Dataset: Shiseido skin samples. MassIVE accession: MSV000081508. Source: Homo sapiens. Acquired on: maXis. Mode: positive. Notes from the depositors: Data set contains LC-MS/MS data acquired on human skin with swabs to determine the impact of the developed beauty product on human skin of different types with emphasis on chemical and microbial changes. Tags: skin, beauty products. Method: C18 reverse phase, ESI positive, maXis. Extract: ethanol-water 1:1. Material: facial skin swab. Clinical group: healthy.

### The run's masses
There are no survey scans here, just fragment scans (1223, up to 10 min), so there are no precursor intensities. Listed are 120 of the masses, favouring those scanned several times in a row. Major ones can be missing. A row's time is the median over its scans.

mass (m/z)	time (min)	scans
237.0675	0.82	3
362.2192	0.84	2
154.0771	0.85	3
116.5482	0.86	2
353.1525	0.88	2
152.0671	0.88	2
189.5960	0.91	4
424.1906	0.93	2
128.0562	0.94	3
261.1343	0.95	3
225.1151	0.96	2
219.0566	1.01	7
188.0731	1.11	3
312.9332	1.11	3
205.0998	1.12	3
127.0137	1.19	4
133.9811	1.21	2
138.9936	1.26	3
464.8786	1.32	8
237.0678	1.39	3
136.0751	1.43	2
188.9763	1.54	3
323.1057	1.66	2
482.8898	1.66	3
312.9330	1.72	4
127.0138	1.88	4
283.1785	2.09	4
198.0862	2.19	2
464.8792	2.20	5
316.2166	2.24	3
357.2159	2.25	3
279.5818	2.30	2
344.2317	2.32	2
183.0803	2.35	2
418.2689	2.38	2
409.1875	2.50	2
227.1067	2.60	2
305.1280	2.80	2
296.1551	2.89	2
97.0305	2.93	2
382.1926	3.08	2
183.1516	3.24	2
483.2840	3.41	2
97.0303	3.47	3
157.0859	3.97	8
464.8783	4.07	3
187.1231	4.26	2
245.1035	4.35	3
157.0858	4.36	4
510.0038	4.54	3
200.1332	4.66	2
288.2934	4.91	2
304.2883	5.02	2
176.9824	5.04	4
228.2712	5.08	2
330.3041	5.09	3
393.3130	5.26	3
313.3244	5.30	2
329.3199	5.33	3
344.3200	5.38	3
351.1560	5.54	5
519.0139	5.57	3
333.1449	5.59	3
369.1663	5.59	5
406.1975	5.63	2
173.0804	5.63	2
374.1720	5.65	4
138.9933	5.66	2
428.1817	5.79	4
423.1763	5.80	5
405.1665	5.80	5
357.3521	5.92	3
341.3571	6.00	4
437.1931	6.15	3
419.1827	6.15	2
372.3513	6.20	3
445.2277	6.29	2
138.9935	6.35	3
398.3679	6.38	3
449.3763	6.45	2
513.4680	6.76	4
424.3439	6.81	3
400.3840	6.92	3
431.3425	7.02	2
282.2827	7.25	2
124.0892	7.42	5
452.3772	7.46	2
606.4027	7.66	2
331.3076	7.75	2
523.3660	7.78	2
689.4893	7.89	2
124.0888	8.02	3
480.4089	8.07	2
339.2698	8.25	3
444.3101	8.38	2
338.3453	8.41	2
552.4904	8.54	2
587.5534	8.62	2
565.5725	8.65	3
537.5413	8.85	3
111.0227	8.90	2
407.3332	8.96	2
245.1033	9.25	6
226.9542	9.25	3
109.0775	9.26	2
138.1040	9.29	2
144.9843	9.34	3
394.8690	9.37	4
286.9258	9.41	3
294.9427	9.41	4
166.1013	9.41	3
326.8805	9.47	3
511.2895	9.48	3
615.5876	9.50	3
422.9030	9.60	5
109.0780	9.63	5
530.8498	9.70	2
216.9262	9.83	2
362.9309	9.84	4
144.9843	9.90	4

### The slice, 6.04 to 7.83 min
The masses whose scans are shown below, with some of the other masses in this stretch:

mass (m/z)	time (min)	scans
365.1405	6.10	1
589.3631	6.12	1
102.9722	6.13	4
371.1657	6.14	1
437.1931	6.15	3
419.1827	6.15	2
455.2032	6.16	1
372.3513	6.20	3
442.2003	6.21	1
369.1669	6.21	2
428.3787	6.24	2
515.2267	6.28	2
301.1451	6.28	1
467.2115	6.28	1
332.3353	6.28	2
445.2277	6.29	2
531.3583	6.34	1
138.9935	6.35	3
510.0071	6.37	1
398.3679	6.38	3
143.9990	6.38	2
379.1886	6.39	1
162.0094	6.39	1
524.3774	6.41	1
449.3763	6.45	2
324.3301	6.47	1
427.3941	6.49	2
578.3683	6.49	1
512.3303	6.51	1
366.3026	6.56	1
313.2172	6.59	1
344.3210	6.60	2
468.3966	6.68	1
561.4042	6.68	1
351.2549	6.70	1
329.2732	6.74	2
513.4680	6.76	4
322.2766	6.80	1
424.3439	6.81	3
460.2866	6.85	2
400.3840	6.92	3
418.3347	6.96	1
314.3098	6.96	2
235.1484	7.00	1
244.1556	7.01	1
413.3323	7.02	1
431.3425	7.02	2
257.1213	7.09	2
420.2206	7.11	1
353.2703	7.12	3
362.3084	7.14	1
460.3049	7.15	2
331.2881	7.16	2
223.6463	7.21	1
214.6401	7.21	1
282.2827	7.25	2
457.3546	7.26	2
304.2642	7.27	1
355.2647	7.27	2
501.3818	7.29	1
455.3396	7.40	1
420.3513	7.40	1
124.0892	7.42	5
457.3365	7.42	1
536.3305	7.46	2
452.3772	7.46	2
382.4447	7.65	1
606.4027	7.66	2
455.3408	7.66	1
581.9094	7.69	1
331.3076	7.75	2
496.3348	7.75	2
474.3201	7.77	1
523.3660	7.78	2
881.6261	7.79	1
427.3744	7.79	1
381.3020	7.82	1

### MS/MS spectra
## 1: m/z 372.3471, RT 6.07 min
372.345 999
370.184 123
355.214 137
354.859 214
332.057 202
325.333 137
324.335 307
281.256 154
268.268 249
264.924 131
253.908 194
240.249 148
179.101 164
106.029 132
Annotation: Best ion formula, uncertain: C22H46NO3+. A better scan would help confirm this. Much of the strong signal is not assigned to this ion.

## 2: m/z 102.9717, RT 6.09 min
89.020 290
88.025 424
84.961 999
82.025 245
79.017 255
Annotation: Reads as inorganic or metal-containing ion. A better scan would help confirm this.

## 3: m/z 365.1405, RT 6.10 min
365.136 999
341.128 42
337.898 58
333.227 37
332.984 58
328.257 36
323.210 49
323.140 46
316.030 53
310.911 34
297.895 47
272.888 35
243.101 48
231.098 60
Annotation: Best ion formula, uncertain: C20H22NaO5+. Another ion of the same compound would help confirm this.

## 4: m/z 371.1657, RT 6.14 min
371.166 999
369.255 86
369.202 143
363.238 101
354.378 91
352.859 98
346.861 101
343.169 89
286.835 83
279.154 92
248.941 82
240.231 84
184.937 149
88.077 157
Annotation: Mass differences fit CO to 343.169.

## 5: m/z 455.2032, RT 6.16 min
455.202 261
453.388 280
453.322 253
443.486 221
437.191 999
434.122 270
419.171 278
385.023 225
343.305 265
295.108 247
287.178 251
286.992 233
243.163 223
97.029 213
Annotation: Mass differences fit H2O to 437.191. Formula candidates: C21H31N2O9+, score 0.29.

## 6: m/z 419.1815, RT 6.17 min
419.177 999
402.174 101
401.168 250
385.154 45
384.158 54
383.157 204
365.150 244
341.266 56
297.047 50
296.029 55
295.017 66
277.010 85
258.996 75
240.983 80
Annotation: Mass differences fit H2O to 401.168, 3 H2O to 365.150. Formula candidates: C21H27N2O7+, score 0.57; C19H28N2NaO7+, score 0.13. The first would be C21H26N2O7 as [M+H]+. If C21H27N2O7+: assigned product ions: 401.168 C21H25N2O6+, 383.157 C21H23N2O5+, 365.150 C21H21N2O4+.

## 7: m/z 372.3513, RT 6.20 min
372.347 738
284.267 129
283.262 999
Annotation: Best ion formula, uncertain: C22H46NO3+. A better scan would help confirm this.
Peak formulas, by exact mass:
372.347 precursor
283.262 C18H35O2+ loss of C4H11NO
Candidates for C22H46NO3 [M]+, with the chance of each:
26% 2-hexadecanoyloxyethyl-(2-hydroxyethyl)-dimethylazanium, CCCCCCCCCCCCCCCC(=O)OCC[N+](C)(C)CCO
74% none of these

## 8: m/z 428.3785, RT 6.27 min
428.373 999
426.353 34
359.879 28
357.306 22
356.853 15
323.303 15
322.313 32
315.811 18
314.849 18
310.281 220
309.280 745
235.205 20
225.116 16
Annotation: Composition C25H50NO4+; not identified further. A better scan would help confirm this.
Peak formulas, by exact mass:
428.373 precursor
322.313 C21H40NO+
309.280 C20H37O2+

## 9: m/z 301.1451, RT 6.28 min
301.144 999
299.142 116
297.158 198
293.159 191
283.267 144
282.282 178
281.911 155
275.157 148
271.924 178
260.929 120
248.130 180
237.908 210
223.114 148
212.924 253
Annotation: Best ion formula, uncertain: C16H22NaO4+. Another ion of the same compound would help confirm this. Much of the strong signal is not assigned to this ion.

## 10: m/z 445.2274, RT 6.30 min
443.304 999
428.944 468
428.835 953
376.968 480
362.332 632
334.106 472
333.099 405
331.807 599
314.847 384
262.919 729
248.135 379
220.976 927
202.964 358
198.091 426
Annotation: Best ion formula, uncertain: C20H38NaO7S+. A better scan would help confirm this. Much of the strong signal is not assigned to this ion.

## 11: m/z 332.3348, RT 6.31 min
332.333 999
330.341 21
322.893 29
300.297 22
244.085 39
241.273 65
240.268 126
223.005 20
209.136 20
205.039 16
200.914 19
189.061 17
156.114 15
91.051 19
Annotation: Tentatively Benzyl-dimethyl-tetradecylammonium, CCCCCCCCCCCCCC[N+](C)(C)Cc1ccccc1 or a related isomer (C23H42N, [M]+).

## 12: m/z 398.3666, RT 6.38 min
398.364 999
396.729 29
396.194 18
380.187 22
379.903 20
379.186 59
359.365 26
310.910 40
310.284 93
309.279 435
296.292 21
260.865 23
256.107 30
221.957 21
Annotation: Best ion formula, uncertain: C24H48NO3+. A better scan would help confirm this.
Peak formulas, by exact mass:
398.364 precursor
309.279 C20H37O2+ loss of C4H11NO
296.292 C19H38NO+

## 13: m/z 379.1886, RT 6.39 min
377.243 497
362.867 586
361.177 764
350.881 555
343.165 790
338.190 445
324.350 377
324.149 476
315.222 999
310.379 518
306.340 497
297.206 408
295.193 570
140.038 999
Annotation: Mass differences fit H2O to 361.177, 2 H2O to 343.165.

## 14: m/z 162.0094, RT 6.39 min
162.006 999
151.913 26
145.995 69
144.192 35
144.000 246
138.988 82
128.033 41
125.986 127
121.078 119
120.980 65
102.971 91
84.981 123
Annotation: Reads as inorganic or metal-containing ion. A better scan would help confirm this.

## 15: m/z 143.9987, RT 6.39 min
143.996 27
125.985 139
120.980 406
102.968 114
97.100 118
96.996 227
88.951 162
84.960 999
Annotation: Reads as inorganic or metal-containing ion.

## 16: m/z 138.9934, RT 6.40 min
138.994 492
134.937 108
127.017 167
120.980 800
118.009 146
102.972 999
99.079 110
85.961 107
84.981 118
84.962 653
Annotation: Reads as calcium adduct ion (CaCH7O5+).

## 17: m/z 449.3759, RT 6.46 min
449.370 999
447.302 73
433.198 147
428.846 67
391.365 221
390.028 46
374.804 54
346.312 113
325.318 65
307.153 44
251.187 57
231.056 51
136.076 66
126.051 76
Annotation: Composition C25H50N2NaO3+; not identified further. Another ion of the same compound would help confirm this.

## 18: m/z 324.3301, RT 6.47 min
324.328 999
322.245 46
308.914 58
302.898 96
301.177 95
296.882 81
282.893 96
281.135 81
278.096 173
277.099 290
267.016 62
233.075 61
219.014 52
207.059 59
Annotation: Best ion formula, uncertain: C21H42NO+. May be an in-source fragment.

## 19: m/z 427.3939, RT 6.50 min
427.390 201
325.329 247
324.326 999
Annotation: Tentatively carboxymethyl-dimethyl-[3-(octadecanoylamino)propyl]azanium, CCCCCCCCCCCCCCCCCC(=O)NCCC[N+](C)(C)CC(=O)[O-] or a related isomer (C25H50N2O3, [M+H]+).
Peak formulas, by exact mass:
427.390 precursor
324.326 C21H42NO+

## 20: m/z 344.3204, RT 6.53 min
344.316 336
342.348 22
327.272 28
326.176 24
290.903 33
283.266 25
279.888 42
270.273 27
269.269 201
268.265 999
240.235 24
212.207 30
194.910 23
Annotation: Ion C20H42NO3+, likely [M+H]+ of C20H41NO3; structure open. A better scan would help confirm this.
Peak formulas, by exact mass:
344.316 precursor
268.265 C17H34NO+ loss of C3H8O2

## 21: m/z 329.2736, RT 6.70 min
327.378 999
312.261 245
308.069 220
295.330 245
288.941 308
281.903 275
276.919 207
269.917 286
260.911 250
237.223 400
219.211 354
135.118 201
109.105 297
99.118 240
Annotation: Unknown.

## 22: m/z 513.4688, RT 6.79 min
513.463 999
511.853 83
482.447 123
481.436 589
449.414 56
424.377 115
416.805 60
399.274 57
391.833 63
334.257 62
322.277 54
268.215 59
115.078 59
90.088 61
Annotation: Formula candidates: C35H61O2+, score 0.18.

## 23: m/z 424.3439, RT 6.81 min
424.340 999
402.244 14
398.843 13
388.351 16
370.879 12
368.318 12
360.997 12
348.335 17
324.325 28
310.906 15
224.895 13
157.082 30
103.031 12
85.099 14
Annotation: Best ion formula, uncertain: C23H47NNaO4+. Another ion of the same compound would help confirm this.

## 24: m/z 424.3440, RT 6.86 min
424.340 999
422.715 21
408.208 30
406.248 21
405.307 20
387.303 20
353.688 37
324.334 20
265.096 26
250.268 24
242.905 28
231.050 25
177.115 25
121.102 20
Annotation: Best ion formula, uncertain: C23H47NNaO4+. Another ion of the same compound would help confirm this.

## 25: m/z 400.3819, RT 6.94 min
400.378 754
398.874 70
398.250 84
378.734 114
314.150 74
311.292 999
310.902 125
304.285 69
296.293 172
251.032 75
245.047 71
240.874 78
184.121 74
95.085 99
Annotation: Formula candidates: C24H50NO3+, score 0.15.

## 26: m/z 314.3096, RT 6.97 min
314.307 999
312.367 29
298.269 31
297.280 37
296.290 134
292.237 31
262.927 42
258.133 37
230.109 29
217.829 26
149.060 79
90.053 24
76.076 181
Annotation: Composition C19H40NO2+; not identified further. A better scan would help confirm this.

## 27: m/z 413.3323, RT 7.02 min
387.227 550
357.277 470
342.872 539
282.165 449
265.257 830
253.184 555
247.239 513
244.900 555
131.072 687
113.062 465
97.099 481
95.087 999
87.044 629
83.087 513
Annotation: Not annotated.

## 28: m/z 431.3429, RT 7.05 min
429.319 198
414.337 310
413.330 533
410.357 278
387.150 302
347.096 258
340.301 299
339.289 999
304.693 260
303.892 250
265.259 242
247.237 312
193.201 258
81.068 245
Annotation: Mass differences fit H2O to 413.330. Formula candidates: C25H43N4O2+, score 0.11.

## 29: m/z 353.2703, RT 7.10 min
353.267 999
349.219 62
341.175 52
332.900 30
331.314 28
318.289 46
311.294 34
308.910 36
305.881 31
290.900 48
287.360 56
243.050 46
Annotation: Composition C19H38NaO4+; not identified further. Another ion of the same compound would help confirm this.

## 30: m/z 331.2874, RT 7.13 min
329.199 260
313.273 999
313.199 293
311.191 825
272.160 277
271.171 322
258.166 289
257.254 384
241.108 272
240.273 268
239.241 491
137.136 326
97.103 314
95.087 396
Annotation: Best ion formula, uncertain: C19H39O4+. Much of the strong signal is not assigned to this ion.

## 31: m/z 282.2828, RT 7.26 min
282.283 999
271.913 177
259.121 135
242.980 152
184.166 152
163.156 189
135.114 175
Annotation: Best ion formula, uncertain: C18H36NO+. A better scan would help confirm this.

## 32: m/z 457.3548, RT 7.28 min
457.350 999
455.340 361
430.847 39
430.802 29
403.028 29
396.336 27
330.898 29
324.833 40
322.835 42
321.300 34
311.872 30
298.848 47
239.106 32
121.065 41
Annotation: Best ion formula, uncertain: C26H49O6+. A better scan would help confirm this.

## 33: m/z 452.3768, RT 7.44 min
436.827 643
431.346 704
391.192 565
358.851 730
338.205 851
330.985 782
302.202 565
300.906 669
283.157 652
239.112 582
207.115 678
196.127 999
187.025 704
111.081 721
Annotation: Best ion formula, uncertain: C25H51NNaO4+. Another ion of the same compound would help confirm this.

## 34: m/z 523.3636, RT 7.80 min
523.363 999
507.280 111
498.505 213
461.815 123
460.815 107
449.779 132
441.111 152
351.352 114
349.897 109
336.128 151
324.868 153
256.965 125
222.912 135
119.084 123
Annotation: Composition C28H52NaO7+; not identified further. Another ion of the same compound would help confirm this. Much of the strong signal is not assigned to this ion.

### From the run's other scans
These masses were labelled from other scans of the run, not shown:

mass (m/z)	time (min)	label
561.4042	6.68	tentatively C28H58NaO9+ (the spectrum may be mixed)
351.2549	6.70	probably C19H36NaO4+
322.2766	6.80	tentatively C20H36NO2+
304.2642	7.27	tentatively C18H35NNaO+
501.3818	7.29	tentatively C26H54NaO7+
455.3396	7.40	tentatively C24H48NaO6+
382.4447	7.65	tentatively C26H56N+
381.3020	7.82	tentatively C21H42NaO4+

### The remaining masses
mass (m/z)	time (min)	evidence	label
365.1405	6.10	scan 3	tentatively C20H22NaO5+
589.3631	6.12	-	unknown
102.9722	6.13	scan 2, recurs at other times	probably an inorganic or metal-containing ion (perhaps background, or a peak's tail)
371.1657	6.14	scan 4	unknown
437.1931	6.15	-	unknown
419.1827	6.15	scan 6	unknown
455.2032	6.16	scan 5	unknown
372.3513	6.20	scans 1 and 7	tentatively C22H46NO3+ (the spectrum may be mixed)
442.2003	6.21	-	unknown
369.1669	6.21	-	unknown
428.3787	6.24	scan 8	probably C25H50NO4+
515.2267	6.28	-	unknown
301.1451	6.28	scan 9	tentatively C16H22NaO4+ (the spectrum may be mixed)
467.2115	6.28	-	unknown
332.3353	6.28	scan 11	tentatively Benzyl-dimethyl-tetradecylammonium or an isomer, C23H42N [M]+, usually a lab contaminant
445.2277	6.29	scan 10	tentatively C20H38NaO7S+ (the spectrum may be mixed)
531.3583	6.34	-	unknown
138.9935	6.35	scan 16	probably a calcium adduct ion
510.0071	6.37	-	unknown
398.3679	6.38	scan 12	tentatively C24H48NO3+
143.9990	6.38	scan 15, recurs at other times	probably an inorganic or metal-containing ion (perhaps background, or a peak's tail)
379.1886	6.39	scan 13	unknown
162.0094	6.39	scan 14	probably an inorganic or metal-containing ion
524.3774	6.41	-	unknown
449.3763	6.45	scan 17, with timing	probably [M+Na]+ of the molecule that gives 427.3941 (C25H50N2O3), usually a lab contaminant
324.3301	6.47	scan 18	tentatively C21H42NO+
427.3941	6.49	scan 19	tentatively carboxymethyl-dimethyl-[3-(octadecanoylamino)propyl]azanium or an isomer, C25H50N2O3 [M+H]+, usually a lab contaminant
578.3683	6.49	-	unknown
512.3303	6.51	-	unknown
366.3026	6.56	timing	probably [M+Na]+ of the molecule that gives 344.3210 (C20H41NO3)
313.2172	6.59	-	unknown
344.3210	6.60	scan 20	probably C20H41NO3 [M+H]+
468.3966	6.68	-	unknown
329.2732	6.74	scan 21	unknown
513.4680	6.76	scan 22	unknown
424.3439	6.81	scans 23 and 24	tentatively C23H47NNaO4+
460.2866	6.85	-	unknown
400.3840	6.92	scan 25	unknown
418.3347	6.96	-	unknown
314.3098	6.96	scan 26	probably C19H40NO2+
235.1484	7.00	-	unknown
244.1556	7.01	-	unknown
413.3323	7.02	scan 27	unknown
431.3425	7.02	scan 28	unknown
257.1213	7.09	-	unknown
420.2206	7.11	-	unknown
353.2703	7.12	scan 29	probably C19H38NaO4+
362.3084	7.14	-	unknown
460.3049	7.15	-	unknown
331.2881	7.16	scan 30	tentatively C19H39O4+ (the spectrum may be mixed)
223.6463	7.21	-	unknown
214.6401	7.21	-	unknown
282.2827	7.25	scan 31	tentatively C18H36NO+
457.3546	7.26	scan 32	tentatively C26H49O6+
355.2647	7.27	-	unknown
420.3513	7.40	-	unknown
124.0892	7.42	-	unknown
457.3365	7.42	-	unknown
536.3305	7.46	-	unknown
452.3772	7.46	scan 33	tentatively C25H51NNaO4+
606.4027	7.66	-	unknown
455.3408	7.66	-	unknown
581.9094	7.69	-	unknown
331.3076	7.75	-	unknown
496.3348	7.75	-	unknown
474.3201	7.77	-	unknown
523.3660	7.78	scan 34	probably C28H52NaO7+ (the spectrum may be mixed)
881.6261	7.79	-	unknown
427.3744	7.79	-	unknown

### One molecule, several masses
- At 6.49 min, 2 masses probably come from one molecule, tentatively carboxymethyl-dimethyl-[3-(octadecanoylamino)propyl]azanium or an isomer (C25H50N2O3), usually a lab contaminant: 427.3941 [M+H]+ and 449.3763 [M+Na]+.
- At 6.60 min, 2 masses probably come from one molecule, C20H41NO3: 344.3210 [M+H]+ and 366.3026 [M+Na]+.